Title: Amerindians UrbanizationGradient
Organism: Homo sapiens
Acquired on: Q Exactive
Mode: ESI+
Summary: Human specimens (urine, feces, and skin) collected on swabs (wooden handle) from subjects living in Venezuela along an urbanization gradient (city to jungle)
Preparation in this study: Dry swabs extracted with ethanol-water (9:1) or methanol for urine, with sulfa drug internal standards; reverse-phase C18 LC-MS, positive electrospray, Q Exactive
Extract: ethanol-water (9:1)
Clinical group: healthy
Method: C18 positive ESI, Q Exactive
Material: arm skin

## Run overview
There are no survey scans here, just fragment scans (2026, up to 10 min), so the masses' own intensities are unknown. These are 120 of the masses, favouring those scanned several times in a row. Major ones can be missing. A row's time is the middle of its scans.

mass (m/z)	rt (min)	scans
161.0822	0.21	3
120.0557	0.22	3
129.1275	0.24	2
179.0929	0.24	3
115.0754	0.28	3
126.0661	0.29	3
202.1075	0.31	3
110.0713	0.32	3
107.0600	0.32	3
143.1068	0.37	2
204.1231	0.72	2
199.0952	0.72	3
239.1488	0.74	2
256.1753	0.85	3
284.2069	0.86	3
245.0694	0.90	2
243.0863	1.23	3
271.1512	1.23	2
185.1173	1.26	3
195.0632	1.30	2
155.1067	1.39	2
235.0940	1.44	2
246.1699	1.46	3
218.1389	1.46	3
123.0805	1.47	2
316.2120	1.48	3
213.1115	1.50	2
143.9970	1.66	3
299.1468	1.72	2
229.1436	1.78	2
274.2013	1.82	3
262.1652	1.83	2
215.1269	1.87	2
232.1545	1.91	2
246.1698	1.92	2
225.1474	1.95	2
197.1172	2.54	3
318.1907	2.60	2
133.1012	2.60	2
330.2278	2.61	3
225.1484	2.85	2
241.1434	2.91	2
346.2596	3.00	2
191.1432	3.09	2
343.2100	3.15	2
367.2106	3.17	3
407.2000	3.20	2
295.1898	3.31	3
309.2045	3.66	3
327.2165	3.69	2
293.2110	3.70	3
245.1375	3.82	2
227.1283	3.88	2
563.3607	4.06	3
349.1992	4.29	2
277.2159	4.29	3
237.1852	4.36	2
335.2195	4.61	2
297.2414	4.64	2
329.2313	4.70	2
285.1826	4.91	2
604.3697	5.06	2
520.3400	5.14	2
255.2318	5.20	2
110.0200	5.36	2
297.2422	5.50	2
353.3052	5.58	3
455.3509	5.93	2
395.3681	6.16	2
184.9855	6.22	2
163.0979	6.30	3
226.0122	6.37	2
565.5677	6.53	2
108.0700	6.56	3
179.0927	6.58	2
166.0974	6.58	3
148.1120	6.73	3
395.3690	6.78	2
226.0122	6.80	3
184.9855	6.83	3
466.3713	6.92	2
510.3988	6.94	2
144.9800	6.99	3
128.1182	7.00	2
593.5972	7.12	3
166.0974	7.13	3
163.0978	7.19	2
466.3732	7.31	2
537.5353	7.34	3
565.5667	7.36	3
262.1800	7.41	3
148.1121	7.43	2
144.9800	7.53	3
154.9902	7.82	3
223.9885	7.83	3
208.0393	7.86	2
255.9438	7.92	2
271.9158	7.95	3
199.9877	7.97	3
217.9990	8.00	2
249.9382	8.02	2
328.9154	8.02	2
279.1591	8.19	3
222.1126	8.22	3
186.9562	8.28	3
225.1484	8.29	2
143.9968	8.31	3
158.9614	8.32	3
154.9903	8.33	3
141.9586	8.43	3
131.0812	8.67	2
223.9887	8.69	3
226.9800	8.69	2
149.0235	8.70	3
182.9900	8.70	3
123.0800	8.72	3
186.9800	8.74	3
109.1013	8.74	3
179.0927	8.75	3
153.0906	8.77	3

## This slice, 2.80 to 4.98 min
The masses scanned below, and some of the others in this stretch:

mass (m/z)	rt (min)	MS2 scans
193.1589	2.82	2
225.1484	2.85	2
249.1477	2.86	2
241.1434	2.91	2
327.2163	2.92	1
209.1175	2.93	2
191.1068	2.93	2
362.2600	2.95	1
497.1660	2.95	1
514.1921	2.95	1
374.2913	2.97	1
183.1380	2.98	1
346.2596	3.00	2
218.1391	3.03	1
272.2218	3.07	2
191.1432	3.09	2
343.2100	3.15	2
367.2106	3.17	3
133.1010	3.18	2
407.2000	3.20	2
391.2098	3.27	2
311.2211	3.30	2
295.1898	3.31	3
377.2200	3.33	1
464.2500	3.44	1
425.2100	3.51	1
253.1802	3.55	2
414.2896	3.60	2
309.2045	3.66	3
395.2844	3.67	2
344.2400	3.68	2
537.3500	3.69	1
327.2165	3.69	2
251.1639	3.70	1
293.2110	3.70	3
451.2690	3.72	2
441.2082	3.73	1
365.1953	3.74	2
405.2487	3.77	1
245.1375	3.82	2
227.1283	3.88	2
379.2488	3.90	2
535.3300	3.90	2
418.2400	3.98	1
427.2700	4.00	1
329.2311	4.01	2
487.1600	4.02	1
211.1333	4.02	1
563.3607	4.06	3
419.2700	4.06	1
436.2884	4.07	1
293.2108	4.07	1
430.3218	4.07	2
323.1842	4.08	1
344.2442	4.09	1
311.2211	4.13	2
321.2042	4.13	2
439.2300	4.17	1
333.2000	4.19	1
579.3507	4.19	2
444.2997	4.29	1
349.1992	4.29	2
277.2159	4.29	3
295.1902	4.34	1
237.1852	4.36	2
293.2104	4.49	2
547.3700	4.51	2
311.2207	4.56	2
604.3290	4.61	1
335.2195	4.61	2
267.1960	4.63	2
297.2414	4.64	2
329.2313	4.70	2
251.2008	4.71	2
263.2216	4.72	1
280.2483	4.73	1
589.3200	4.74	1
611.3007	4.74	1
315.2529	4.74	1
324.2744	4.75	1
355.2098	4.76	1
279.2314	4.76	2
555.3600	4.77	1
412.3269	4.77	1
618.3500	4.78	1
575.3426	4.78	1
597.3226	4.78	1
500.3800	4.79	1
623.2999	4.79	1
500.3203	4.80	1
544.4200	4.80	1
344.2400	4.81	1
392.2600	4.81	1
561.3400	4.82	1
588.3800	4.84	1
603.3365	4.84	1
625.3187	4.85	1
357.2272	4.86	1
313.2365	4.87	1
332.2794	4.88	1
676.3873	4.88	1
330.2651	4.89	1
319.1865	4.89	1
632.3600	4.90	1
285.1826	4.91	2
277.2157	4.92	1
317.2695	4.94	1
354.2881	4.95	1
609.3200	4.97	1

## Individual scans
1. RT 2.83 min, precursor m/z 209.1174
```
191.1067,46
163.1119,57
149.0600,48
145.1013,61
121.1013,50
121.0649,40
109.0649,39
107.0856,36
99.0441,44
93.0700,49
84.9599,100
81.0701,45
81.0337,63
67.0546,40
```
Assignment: The ion is C12H17O3+. (p = 0.99).
Assigned peaks: 67.0546: C5H7+; 81.0337: C5H5O+; 81.0701: C6H9+; 93.0700: C7H9+; 99.0441: C5H7O2+; 107.0856: C8H11+; 109.0649: C7H9O+; 121.0649: C8H9O+ (loss of C4H8O2); 145.1013: C11H13+ (loss of CH2O2 + H2O); 149.0600: C9H9O2+ (loss of C3H8O); 163.1119: C11H15O+ (loss of CH2O2); 191.1067: C12H15O2+ (loss of H2O)

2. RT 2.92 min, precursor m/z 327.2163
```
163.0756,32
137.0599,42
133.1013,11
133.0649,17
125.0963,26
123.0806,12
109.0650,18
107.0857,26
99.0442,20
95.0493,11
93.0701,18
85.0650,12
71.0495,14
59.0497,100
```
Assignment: Ion C18H31O5+, likely [M+H]+ of C18H30O5; structure open. (p = 0.84).
Assigned peaks: 59.0497: C3H7O+; 71.0495: C4H7O+; 85.0650: C5H9O+; 93.0701: C7H9+; 95.0493: C6H7O+; 99.0442: C5H7O2+; 107.0857: C8H11+; 109.0650: C7H9O+; 133.0649: C9H9O+; 137.0599: C8H9O2+; 163.0756: C10H11O2+

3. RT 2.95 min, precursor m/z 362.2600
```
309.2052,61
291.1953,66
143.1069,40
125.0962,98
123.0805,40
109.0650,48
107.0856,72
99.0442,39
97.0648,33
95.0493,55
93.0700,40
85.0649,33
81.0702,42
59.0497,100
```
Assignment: By mass alone: 107.0856 C8H11+, 93.0700 C7H9+, 81.0702 C6H9+, 59.0497 C3H7O+. No confident formula. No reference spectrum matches.

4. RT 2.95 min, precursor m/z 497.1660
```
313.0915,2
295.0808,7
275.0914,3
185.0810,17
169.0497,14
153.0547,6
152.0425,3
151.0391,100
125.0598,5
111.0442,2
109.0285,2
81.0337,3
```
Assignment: Tentatively COc1cc(C(=O)OCC2OC(Oc3cc(OC)c(OC)c(OC)c3)C(O)C(O)C2O)ccc1O or a related isomer (C23H28O12, [M+H]+). (p = 0.53).
Assigned peaks: 125.0598: C7H9O2+; 151.0391: C8H7O3+; 153.0547: C8H9O3+; 169.0497: C8H9O4+; 185.0810: C9H13O4+; 295.0808: C14H15O7+

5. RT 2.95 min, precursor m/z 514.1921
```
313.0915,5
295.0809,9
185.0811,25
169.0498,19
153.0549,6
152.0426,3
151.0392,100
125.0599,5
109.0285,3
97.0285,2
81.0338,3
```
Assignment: Appears at about the same time as scan 4, and the two masses fit one molecule, C23H28O12, as [M+H]+ there and [M+NH4]+ here. Tentatively COc1cc(C(=O)OCC2OC(Oc3cc(OC)c(OC)c(OC)c3)C(O)C(O)C2O)ccc1O or a related isomer (C23H28O12, [M+NH4]+). (p = 0.53).
Ranked candidates for C23H28O12 [M+NH4]+: 30% COc1cc(C(=O)OCC2OC(Oc3cc(OC)c(OC)c(OC)c3)C(O)C(O)C2O)ccc1O; 70% something else
Assigned peaks: 125.0599: C7H9O2+; 151.0392: C8H7O3+; 153.0549: C8H9O3+; 169.0498: C8H9O4+; 185.0811: C9H13O4+; 295.0809: C14H15O7+; 313.0915: C14H17O8+

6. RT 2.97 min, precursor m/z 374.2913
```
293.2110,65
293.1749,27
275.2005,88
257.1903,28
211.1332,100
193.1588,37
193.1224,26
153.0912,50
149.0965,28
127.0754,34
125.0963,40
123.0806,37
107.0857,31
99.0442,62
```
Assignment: Ion formula probably C20H40NO5+. The call may need more than this one scan. (p = 0.58).
Assigned peaks: 99.0442: C5H7O2+; 107.0857: C8H11+; 127.0754: C7H11O2+; 149.0965: C10H13O+; 153.0912: C9H13O2+; 193.1224: C12H17O2+; 193.1588: C13H21O+; 257.1903: C18H25O+; 275.2005: C18H27O2+; 293.2110: C18H29O3+

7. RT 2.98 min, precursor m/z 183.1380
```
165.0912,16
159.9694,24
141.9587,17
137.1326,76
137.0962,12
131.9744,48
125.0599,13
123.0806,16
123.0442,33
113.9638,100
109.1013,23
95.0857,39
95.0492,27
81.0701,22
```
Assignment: Ion C11H19O2+, likely [M+H]+ of C11H18O2; structure open. Much of the strong signal is not assigned to this ion.

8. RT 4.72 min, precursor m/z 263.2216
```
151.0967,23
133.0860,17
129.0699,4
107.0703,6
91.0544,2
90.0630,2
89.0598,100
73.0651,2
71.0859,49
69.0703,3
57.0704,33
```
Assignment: [M+H]+ of C14H30O4, probably 2-[2-(2-octoxyethoxy)ethoxy]ethanol, CCCCCCCCOCCOCCOCCO. (p = 0.71).
Ranked candidates for C14H30O4 [M+H]+: 71% 2-[2-(2-octoxyethoxy)ethoxy]ethanol, CCCCCCCCOCCOCCOCCO; 4% 2-[2-[2-(2-ethylhexoxy)ethoxy]ethoxy]ethanol, CCCCC(CC)COCCOCCOCCO; 25% something else
Assigned peaks: 57.0704: C4H9+; 71.0859: C5H11+; 107.0703: C4H11O3+; 151.0967: C6H15O4+

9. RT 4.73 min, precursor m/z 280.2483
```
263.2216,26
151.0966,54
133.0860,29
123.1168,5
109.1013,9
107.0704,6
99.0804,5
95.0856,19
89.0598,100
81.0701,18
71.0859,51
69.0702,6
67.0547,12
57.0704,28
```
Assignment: Comes out with scan 8, and the two masses fit one molecule, C14H30O4, as [M+H]+ there and [M+NH4]+ here. [M+NH4]+ of C14H30O4; best candidate, uncertain: 2-[2-(2-octoxyethoxy)ethoxy]ethanol, CCCCCCCCOCCOCCOCCO. (p = 0.58). Class: Organooxygen compounds.
Ranked candidates for C14H30O4 [M+NH4]+: 58% 2-[2-(2-octoxyethoxy)ethoxy]ethanol, CCCCCCCCOCCOCCOCCO; 4% 2-[2-[2-(2-ethylhexoxy)ethoxy]ethoxy]ethanol, CCCCC(CC)COCCOCCOCCO; 38% something else
Assigned peaks: 57.0704: C4H9+; 67.0547: C5H7+; 69.0702: C5H9+; 71.0859: C5H11+; 81.0701: C6H9+; 95.0856: C7H11+; 99.0804: C6H11O+; 107.0704: C4H11O3+; 109.1013: C8H13+; 123.1168: C9H15+; 151.0966: C6H15O4+; 263.2216: C14H31O4+ (loss of NH3)

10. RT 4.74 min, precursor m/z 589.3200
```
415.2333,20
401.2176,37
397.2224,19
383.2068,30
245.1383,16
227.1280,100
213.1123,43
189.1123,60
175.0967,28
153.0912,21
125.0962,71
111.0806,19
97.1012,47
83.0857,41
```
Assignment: Ion formula probably C29H49O12+.
Assigned peaks: 83.0857: C6H11+; 97.1012: C7H13+; 111.0806: C7H11O+; 153.0912: C9H13O2+; 175.0967: C8H15O4+; 189.1123: C9H17O4+; 213.1123: C11H17O4+; 227.1280: C12H19O4+; 245.1383: C12H21O5+; 383.2068: C20H31O7+; 397.2224: C21H33O7+; 401.2176: C20H33O8+; 415.2333: C21H35O8+

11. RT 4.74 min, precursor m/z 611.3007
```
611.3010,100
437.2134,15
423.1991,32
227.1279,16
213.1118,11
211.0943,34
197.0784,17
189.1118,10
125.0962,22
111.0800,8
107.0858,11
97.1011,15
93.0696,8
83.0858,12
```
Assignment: Ion formula probably C29H48NaO12+.
Assigned peaks: 83.0858: C6H11+; 93.0696: C7H9+; 97.1011: C7H13+; 107.0858: C8H11+; 111.0800: C7H11O+; 189.1118: C9H17O4+; 197.0784: C8H14NaO4+; 211.0943: C9H16NaO4+; 213.1118: C11H17O4+; 227.1279: C12H19O4+; 437.2134: C21H34NaO8+; 611.3010: C29H48NaO12+ precursor

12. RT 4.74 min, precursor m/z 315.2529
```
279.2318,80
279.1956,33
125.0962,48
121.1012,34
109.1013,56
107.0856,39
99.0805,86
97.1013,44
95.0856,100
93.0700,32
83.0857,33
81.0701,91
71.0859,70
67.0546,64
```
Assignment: Ion C18H35O4+, likely [M+H]+ of C18H34O4; structure open. (p = 0.76).
Ranked candidates for C18H34O4 [M+H]+: 10% 18-hydroxy-(9,10)-epoxy-octadecanoate, O=C(O)CCCCCCCC1OC1CCCCCCCCO; 90% something else
Assigned peaks: 67.0546: C5H7+; 71.0859: C5H11+; 81.0701: C6H9+; 83.0857: C6H11+; 93.0700: C7H9+; 95.0856: C7H11+; 97.1013: C7H13+; 99.0805: C6H11O+; 107.0856: C8H11+; 109.1013: C8H13+; 279.2318: C18H31O2+ (loss of 2 H2O)

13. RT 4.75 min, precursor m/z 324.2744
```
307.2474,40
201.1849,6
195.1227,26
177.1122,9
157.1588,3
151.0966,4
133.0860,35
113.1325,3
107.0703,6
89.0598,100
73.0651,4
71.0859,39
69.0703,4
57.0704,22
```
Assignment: [M+NH4]+ of C16H34O5; best candidate, uncertain: CCCCCCCCOCCOCCOCCOCCO. (p = 0.65).
Ranked candidates for C16H34O5 [M+NH4]+: 65% CCCCCCCCOCCOCCOCCOCCO; 35% something else
Assigned peaks: 57.0704: C4H9+; 69.0703: C5H9+; 71.0859: C5H11+; 73.0651: C4H9O+; 89.0598: C4H9O2+; 107.0703: C4H11O3+; 151.0966: C6H15O4+; 177.1122: C8H17O4+; 195.1227: C8H19O5+; 307.2474: C16H35O5+ (loss of NH3)

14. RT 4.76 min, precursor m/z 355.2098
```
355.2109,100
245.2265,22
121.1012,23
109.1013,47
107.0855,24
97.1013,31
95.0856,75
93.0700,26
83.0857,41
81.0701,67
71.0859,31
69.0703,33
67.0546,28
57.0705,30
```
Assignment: By mass alone: 109.1013 C8H13+, 107.0855 C8H11+, 97.1013 C7H13+, 95.0856 C7H11+, 93.0700 C7H9+, 83.0857 C6H11+, 81.0701 C6H9+, 71.0859 C5H11+, 69.0703 C5H9+, 67.0546 C5H7+, 57.0705 C4H9+. Formula candidates: C19H31O6+, score 0.42. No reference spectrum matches.

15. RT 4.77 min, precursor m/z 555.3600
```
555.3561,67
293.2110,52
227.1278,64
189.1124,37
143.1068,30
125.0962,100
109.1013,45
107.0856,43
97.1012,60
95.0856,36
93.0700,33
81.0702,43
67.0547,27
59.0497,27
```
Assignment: By mass alone: 109.1013 C8H13+, 107.0856 C8H11+, 97.1012 C7H13+, 95.0856 C7H11+, 93.0700 C7H9+, 81.0702 C6H9+, 67.0547 C5H7+, 59.0497 C3H7O+. No confident formula. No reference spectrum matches.

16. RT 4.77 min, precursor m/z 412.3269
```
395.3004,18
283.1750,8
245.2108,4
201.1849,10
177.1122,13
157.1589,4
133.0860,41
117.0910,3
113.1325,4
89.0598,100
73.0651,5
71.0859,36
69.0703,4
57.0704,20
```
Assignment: Ion C20H46NO7+, likely [M+NH4]+ of C20H42O7; structure open. A better scan would help confirm this. (p = 0.91).
Ranked candidates for C20H42O7 [M+NH4]+: 34% CCCCCCCCOCCOCCOCCOCCOCCOCCO; 66% something else
Assigned peaks: 57.0704: C4H9+; 69.0703: C5H9+; 71.0859: C5H11+; 73.0651: C4H9O+; 89.0598: C4H9O2+; 177.1122: C8H17O4+; 201.1849: C12H25O2+; 283.1750: C12H27O7+; 395.3004: C20H43O7+ (loss of NH3)

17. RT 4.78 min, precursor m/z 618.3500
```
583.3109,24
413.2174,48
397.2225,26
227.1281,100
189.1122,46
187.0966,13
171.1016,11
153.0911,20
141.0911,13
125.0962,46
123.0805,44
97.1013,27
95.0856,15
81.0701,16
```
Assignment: Ion formula probably C30H52NO12+. This ion alone may not settle the call. (p = 0.75).
Assigned peaks: 81.0701: C6H9+; 95.0856: C7H11+; 97.1013: C7H13+; 141.0911: C8H13O2+; 153.0911: C9H13O2+; 171.1016: C9H15O3+; 187.0966: C9H15O4+; 189.1122: C9H17O4+; 227.1281: C12H19O4+; 397.2225: C21H33O7+; 413.2174: C21H33O8+; 583.3109: C30H47O11+ (loss of H2O + NH3)

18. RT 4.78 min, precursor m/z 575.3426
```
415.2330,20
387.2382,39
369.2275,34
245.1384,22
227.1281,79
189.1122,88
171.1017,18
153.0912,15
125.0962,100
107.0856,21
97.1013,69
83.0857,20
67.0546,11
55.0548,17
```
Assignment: Ion formula probably C29H51O11+.
Assigned peaks: 55.0548: C4H7+; 67.0546: C5H7+; 83.0857: C6H11+; 97.1013: C7H13+; 107.0856: C8H11+; 153.0912: C9H13O2+; 171.1017: C9H15O3+; 189.1122: C9H17O4+; 227.1281: C12H19O4+; 245.1384: C12H21O5+; 369.2275: C20H33O6+; 387.2382: C20H35O7+; 415.2330: C21H35O8+

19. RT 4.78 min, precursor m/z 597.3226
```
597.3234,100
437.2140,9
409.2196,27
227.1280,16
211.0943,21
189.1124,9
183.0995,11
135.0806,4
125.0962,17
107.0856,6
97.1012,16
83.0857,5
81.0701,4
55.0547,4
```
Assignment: Ion formula probably C29H50NaO11+.
Assigned peaks: 55.0547: C4H7+; 81.0701: C6H9+; 83.0857: C6H11+; 97.1012: C7H13+; 107.0856: C8H11+; 135.0806: C9H11O+; 183.0995: C8H16NaO3+; 189.1124: C9H17O4+; 211.0943: C9H16NaO4+; 227.1280: C12H19O4+; 437.2140: C21H34NaO8+; 597.3234: C29H50NaO11+ precursor

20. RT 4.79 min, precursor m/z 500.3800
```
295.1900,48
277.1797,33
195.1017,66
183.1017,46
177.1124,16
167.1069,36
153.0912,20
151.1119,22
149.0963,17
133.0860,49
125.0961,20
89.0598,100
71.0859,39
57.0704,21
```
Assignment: Ion C24H54NO9+, likely [M+NH4]+ of C24H50O9; structure open. (p = 0.71).
Ranked candidates for C24H50O9 [M+NH4]+: 36% CCCCCCCCOCCOCCOCCOCCOCCOCCOCCOCCO; 64% something else
Assigned peaks: 57.0704: C4H9+; 71.0859: C5H11+; 89.0598: C4H9O2+; 149.0963: C10H13O+; 151.1119: C10H15O+; 153.0912: C9H13O2+; 167.1069: C10H15O2+; 177.1124: C8H17O4+; 183.1017: C10H15O3+; 195.1017: C11H15O3+

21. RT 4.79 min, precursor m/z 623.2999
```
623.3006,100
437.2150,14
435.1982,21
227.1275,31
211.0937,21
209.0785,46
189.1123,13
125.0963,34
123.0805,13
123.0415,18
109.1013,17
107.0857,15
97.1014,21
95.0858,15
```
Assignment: Ion formula probably C30H48NaO12+. (p = 0.58).
Assigned peaks: 95.0858: C7H11+; 97.1014: C7H13+; 107.0857: C8H11+; 109.1013: C8H13+; 123.0415: C5H8NaO2+; 189.1123: C9H17O4+; 209.0785: C9H14NaO4+; 211.0937: C9H16NaO4+; 227.1275: C12H19O4+; 435.1982: C21H32NaO8+; 623.3006: C30H48NaO12+ precursor

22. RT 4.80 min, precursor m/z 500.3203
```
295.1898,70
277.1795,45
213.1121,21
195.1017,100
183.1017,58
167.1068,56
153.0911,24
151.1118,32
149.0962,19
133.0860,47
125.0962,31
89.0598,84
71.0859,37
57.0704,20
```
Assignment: By mass alone: 89.0598 C4H9O2+, 71.0859 C5H11+, 57.0704 C4H9+. Formula candidates: C26H46NO8+, score 0.37. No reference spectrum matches.

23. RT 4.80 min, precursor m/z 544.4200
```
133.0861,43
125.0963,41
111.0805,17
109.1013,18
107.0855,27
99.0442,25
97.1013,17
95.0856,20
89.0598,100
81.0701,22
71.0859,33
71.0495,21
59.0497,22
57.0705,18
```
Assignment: Ion C30H58NO7+, likely [M+NH4]+ of C30H54O7; structure open. A better scan would help confirm this. (p = 0.76).
Assigned peaks: 57.0705: C4H9+; 59.0497: C3H7O+; 71.0495: C4H7O+; 71.0859: C5H11+; 81.0701: C6H9+; 95.0856: C7H11+; 97.1013: C7H13+; 99.0442: C5H7O2+; 107.0855: C8H11+; 109.1013: C8H13+; 111.0805: C7H11O+

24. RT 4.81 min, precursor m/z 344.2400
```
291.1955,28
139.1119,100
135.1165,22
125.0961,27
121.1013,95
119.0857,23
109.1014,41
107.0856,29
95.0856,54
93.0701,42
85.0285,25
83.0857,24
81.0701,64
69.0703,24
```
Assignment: By mass alone: 135.1165 C10H15+, 119.0857 C9H11+, 109.1014 C8H13+, 107.0856 C8H11+, 95.0856 C7H11+, 93.0701 C7H9+, 85.0285 C4H5O2+, 83.0857 C6H11+, 81.0701 C6H9+, 69.0703 C5H9+. No confident formula. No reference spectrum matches.

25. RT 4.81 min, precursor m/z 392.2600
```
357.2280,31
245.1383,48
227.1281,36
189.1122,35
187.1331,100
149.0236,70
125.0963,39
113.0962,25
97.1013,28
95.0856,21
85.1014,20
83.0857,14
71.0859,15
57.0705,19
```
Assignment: By mass alone: 97.1013 C7H13+, 95.0856 C7H11+, 85.1014 C6H13+, 83.0857 C6H11+, 71.0859 C5H11+, 57.0705 C4H9+. No confident formula. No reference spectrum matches.

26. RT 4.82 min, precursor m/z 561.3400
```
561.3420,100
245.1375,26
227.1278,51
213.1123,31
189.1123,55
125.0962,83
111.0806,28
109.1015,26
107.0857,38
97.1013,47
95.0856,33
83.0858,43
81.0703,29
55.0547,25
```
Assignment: Ion formula probably C30H50NaO8+. The call may need more than this one scan. (p = 0.51).
Assigned peaks: 55.0547: C4H7+; 81.0703: C6H9+; 83.0858: C6H11+; 95.0856: C7H11+; 97.1013: C7H13+; 107.0857: C8H11+; 109.1015: C8H13+; 111.0806: C7H11O+; 189.1123: C9H17O4+; 213.1123: C11H17O4+; 227.1278: C12H19O4+; 561.3420: C30H50NaO8+ precursor

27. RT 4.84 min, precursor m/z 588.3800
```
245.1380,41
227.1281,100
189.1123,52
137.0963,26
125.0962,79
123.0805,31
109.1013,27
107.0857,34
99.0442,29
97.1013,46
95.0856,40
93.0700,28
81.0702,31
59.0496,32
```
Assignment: By mass alone: 109.1013 C8H13+, 107.0857 C8H11+, 97.1013 C7H13+, 95.0856 C7H11+, 93.0700 C7H9+, 81.0702 C6H9+, 59.0496 C3H7O+. Formula candidates: C34H55NO5P+, score 0.13. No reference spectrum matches.

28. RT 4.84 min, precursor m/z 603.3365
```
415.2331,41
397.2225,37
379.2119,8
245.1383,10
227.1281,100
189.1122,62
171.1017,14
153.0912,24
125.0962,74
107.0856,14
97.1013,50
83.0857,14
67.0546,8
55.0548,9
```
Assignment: Ion formula probably C30H51O12+.
Assigned peaks: 55.0548: C4H7+; 67.0546: C5H7+; 83.0857: C6H11+; 97.1013: C7H13+; 107.0856: C8H11+; 153.0912: C9H13O2+; 171.1017: C9H15O3+; 189.1122: C9H17O4+; 227.1281: C12H19O4+; 245.1383: C12H21O5+; 379.2119: C21H31O6+; 397.2225: C21H33O7+; 415.2331: C21H35O8+

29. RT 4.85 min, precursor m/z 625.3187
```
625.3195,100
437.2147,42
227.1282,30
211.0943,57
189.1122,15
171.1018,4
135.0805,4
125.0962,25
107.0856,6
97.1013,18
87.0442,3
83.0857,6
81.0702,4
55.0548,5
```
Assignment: Ion formula probably C30H50NaO12+.
Assigned peaks: 55.0548: C4H7+; 81.0702: C6H9+; 83.0857: C6H11+; 87.0442: C4H7O2+; 97.1013: C7H13+; 107.0856: C8H11+; 135.0805: C9H11O+; 171.1018: C9H15O3+; 189.1122: C9H17O4+; 211.0943: C9H16NaO4+; 227.1282: C12H19O4+; 625.3195: C30H50NaO12+ precursor

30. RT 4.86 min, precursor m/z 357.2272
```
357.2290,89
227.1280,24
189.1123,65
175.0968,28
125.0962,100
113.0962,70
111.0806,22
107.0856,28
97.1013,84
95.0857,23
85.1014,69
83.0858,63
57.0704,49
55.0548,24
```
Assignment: Formula candidates: C19H33O6+, score 0.74. Top candidate: [M+H]+ of C19H32O6. Assuming C19H33O6+: fragment formulas: 227.1280 C12H19O4+, 189.1123 C9H17O4+, 175.0968 C8H15O4+, 113.0962 C7H13O+, 111.0806 C7H11O+, 107.0856 C8H11+, 97.1013 C7H13+, 95.0857 C7H11+, 85.1014 C6H13+, 83.0858 C6H11+, 57.0704 C4H9+, 55.0548 C4H7+. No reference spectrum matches. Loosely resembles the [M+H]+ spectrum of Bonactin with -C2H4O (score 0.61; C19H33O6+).

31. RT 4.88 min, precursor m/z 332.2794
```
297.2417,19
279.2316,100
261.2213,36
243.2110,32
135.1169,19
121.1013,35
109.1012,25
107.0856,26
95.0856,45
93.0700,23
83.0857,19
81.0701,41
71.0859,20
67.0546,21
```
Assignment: Ion C18H38NO4+, likely [M+NH4]+ of C18H34O4; structure open. (p = 0.93).
Assigned peaks: 67.0546: C5H7+; 71.0859: C5H11+; 81.0701: C6H9+; 83.0857: C6H11+; 93.0700: C7H9+; 95.0856: C7H11+; 107.0856: C8H11+; 109.1012: C8H13+; 135.1169: C10H15+; 243.2110: C18H27+; 261.2213: C18H29O+; 279.2316: C18H31O2+ (loss of 2 H2O + NH3); 297.2417: C18H33O3+ (loss of H2O + NH3)

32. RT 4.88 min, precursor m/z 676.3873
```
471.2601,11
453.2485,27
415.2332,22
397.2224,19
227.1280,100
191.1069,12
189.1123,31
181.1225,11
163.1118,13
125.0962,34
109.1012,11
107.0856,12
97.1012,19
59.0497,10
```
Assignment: Ion formula probably C33H58NO13+. A better scan would help confirm this. (p = 0.56).
Assigned peaks: 59.0497: C3H7O+; 97.1012: C7H13+; 107.0856: C8H11+; 109.1012: C8H13+; 163.1118: C11H15O+; 181.1225: C11H17O2+; 189.1123: C9H17O4+; 191.1069: C12H15O2+; 227.1280: C12H19O4+; 397.2224: C21H33O7+; 415.2332: C21H35O8+; 453.2485: C24H37O8+; 471.2601: C24H39O9+

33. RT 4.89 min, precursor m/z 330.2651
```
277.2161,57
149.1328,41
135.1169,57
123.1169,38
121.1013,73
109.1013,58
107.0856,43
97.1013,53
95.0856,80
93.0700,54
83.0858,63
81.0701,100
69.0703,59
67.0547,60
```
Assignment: Tentatively CCCCCC1OC1CC1OC1CCCCCCCC(=O)O or a related isomer (C18H32O4, [M+NH4]+). (p = 0.51).
Ranked candidates for C18H32O4 [M+NH4]+: 41% CCCCCC1OC1CC1OC1CCCCCCCC(=O)O; 59% something else
Assigned peaks: 67.0547: C5H7+; 69.0703: C5H9+; 81.0701: C6H9+; 83.0858: C6H11+; 93.0700: C7H9+; 95.0856: C7H11+; 97.1013: C7H13+; 107.0856: C8H11+; 109.1013: C8H13+; 123.1169: C9H15+; 135.1169: C10H15+; 149.1328: C11H17+; 277.2161: C18H29O2+ (loss of 2 H2O + NH3)

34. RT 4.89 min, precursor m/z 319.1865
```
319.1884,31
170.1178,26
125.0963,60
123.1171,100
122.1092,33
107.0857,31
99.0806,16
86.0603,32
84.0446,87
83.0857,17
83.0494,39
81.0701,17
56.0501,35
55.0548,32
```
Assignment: Ion C17H28NaO4+, likely [M+Na]+ of C17H28O4; structure open. A better scan would help confirm this. (p = 0.70).
Assigned peaks: 55.0548: C4H7+; 81.0701: C6H9+; 83.0494: C5H7O+; 83.0857: C6H11+; 99.0806: C6H11O+; 107.0857: C8H11+; 123.1171: C9H15+; 319.1884: C17H28NaO4+ precursor

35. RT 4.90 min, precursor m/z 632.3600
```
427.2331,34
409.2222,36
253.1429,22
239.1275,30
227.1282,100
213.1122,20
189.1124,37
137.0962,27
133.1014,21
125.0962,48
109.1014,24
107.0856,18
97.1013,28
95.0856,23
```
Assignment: By mass alone: 109.1014 C8H13+, 107.0856 C8H11+, 97.1013 C7H13+, 95.0856 C7H11+. Formula candidates: C38H50NO7+, score 0.11. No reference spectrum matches.

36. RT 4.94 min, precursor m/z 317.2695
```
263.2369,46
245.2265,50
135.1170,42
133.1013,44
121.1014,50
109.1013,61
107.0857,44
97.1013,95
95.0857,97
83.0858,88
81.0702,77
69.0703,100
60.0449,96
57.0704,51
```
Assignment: [M+H]+ of C18H36O4; probably 9,10-Dihydroxystearic acid, CCCCCCCCC(O)C(O)CCCCCCCC(=O)O or a near isomer. (p = 0.82).
Assigned peaks: 57.0704: C4H9+; 69.0703: C5H9+; 81.0702: C6H9+; 83.0858: C6H11+; 95.0857: C7H11+; 97.1013: C7H13+; 107.0857: C8H11+; 109.1013: C8H13+; 135.1170: C10H15+; 245.2265: C18H29+; 263.2369: C18H31O+ (loss of 3 H2O)

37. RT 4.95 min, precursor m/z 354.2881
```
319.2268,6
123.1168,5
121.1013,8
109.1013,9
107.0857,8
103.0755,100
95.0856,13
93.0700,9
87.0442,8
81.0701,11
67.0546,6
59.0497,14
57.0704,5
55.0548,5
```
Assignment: [M+NH4]+ of C17H36O6; best candidate, uncertain: CCCCOCCOCCOCOCCOCCOCCCC. (p = 0.51).
Ranked candidates for C17H36O6 [M+NH4]+: 51% CCCCOCCOCCOCOCCOCCOCCCC; 6% CC(C)COCCOCCOCOCCOCCOCC(C)C; 43% something else
Assigned peaks: 55.0548: C4H7+; 57.0704: C4H9+; 59.0497: C3H7O+; 67.0546: C5H7+; 81.0701: C6H9+; 87.0442: C4H7O2+; 93.0700: C7H9+; 95.0856: C7H11+; 103.0755: C5H11O2+; 107.0857: C8H11+; 109.1013: C8H13+; 123.1168: C9H15+

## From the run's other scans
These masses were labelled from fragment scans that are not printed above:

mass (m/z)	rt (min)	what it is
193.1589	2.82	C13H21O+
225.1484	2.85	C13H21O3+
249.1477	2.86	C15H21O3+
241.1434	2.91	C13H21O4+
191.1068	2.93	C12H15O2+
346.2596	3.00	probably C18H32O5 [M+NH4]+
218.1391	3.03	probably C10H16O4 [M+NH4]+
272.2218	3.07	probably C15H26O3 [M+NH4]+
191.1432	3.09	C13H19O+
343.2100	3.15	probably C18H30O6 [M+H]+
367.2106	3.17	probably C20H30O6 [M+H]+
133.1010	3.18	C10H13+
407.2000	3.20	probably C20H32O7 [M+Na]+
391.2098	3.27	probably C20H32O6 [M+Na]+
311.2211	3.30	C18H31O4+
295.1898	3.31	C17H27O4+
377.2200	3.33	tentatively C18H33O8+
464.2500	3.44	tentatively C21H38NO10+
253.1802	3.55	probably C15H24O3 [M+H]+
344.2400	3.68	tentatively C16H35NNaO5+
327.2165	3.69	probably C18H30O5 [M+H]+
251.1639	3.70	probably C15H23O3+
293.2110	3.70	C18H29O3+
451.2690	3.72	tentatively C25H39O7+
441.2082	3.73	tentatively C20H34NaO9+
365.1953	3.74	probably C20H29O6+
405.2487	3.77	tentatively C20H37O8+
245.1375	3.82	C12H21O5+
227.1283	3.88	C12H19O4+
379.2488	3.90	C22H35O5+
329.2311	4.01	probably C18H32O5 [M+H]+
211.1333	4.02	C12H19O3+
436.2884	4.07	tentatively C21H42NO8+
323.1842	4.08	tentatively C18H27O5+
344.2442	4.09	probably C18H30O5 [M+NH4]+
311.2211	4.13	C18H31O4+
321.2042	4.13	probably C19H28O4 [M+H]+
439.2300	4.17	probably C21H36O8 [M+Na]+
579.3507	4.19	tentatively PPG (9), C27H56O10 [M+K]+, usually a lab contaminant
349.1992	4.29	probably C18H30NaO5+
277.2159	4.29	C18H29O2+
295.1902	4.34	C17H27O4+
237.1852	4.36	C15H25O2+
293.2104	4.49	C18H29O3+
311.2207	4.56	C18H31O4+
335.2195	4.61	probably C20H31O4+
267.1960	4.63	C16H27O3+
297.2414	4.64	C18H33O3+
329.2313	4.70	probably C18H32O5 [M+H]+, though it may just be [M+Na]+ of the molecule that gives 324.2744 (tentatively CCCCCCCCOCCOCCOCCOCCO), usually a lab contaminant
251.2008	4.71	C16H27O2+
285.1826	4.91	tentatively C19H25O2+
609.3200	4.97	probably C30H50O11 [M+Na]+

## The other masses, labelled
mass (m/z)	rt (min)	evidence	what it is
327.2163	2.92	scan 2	probably C18H30O5 [M+H]+
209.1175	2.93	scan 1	C12H17O3+
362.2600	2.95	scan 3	unlabelled
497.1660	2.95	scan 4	tentatively COc1cc(C(=O)OCC2OC(Oc3cc(OC)c(OC)c(OC)c3)C(O)C(O)C2O)ccc1O or an isomer, C23H28O12 [M+H]+
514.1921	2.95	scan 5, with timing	probably [M+NH4]+ of the molecule that gives 497.1660 (C23H28O12)
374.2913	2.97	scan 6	tentatively C20H40NO5+
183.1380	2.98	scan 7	probably C11H18O2 [M+H]+ (the spectrum may be mixed)
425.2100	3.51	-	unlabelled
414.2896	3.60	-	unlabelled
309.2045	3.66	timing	probably [M+H-H2O]+ of the molecule that gives 327.2165 (C18H30O5)
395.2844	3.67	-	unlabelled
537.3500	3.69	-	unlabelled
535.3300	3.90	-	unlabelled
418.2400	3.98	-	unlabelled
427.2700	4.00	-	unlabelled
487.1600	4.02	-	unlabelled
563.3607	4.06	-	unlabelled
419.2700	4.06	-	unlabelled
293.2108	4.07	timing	probably [M+H-2H2O]+ of the molecule that gives 329.2311 (C18H32O5)
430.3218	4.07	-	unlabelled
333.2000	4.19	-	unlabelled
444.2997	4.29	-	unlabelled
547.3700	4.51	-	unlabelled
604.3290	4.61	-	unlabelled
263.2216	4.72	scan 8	likely 2-[2-(2-octoxyethoxy)ethoxy]ethanol, C14H30O4 [M+H]+, usually a lab contaminant
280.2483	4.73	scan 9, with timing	probably [M+NH4]+ of the molecule that gives 263.2216 (likely 2-[2-(2-octoxyethoxy)ethoxy]ethanol), usually a lab contaminant
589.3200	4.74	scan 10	tentatively C29H49O12+
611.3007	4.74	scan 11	tentatively C29H48NaO12+
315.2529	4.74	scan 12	probably C18H34O4 [M+H]+
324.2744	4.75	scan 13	tentatively CCCCCCCCOCCOCCOCCOCCO, C16H34O5 [M+NH4]+, usually a lab contaminant
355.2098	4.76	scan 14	unlabelled
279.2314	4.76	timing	probably [M+H-2H2O]+ of the molecule that gives 315.2529 (C18H34O4)
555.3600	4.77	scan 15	unlabelled
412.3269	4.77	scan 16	probably C20H42O7 [M+NH4]+, in a PEG-type series, so probably a contaminant
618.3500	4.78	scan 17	tentatively C30H52NO12+
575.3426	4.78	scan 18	tentatively C29H51O11+
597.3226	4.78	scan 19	tentatively C29H50NaO11+
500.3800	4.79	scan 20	probably C24H50O9 [M+NH4]+, in a PEG-type series, so probably a contaminant
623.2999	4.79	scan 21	tentatively C30H48NaO12+
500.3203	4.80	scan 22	unlabelled
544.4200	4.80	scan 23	probably C30H54O7 [M+NH4]+
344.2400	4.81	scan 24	unlabelled
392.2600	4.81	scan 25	unlabelled
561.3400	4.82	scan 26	tentatively C30H50NaO8+
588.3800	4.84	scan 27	unlabelled
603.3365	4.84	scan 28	tentatively C30H51O12+
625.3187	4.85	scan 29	tentatively C30H50NaO12+
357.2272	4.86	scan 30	unlabelled
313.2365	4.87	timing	probably [M+H]+ of the molecule that gives 330.2651 (tentatively CCCCCC1OC1CC1OC1CCCCCCCC(=O)O or an isomer)
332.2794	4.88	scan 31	probably C18H34O4 [M+NH4]+
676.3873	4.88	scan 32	tentatively C33H58NO13+
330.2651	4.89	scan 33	tentatively CCCCCC1OC1CC1OC1CCCCCCCC(=O)O or an isomer, C18H32O4 [M+NH4]+
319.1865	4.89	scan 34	probably C17H28O4 [M+Na]+
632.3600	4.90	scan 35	unlabelled
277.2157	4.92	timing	probably [M+H-2H2O]+ of the molecule that gives 330.2651 (tentatively CCCCCC1OC1CC1OC1CCCCCCCC(=O)O or an isomer)
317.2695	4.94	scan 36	likely 9,10-Dihydroxystearic acid or an isomer, C18H36O4 [M+H]+
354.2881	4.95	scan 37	tentatively CCCCOCCOCCOCOCCOCCOCCCC, C17H36O6 [M+NH4]+, usually a lab contaminant

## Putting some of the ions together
- At 2.95 min, 2 masses probably come from one molecule, tentatively COc1cc(C(=O)OCC2OC(Oc3cc(OC)c(OC)c(OC)c3)C(O)C(O)C2O)ccc1O or an isomer (C23H28O12): 497.1660 [M+H]+ and 514.1921 [M+NH4]+.
- At 3.69 min, 2 masses probably come from one molecule, C18H30O5: 327.2165 [M+H]+ and 309.2045 [M+H-H2O]+.
- At 4.01 min, 2 masses probably come from one molecule, C18H32O5: 329.2311 [M+H]+ and 293.2108 [M+H-2H2O]+.
- At 4.72 min, 2 masses probably come from one molecule, likely 2-[2-(2-octoxyethoxy)ethoxy]ethanol (C14H30O4), usually a lab contaminant: 263.2216 [M+H]+ and 280.2483 [M+NH4]+.
- At 4.74 min, 2 masses probably come from one molecule, C18H34O4: 315.2529 [M+H]+ and 279.2314 [M+H-2H2O]+.
- At 4.89 min, 3 masses probably come from one molecule, tentatively CCCCCC1OC1CC1OC1CCCCCCCC(=O)O or an isomer (C18H32O4): 330.2651 [M+NH4]+, 313.2365 [M+H]+ and 277.2157 [M+H-2H2O]+.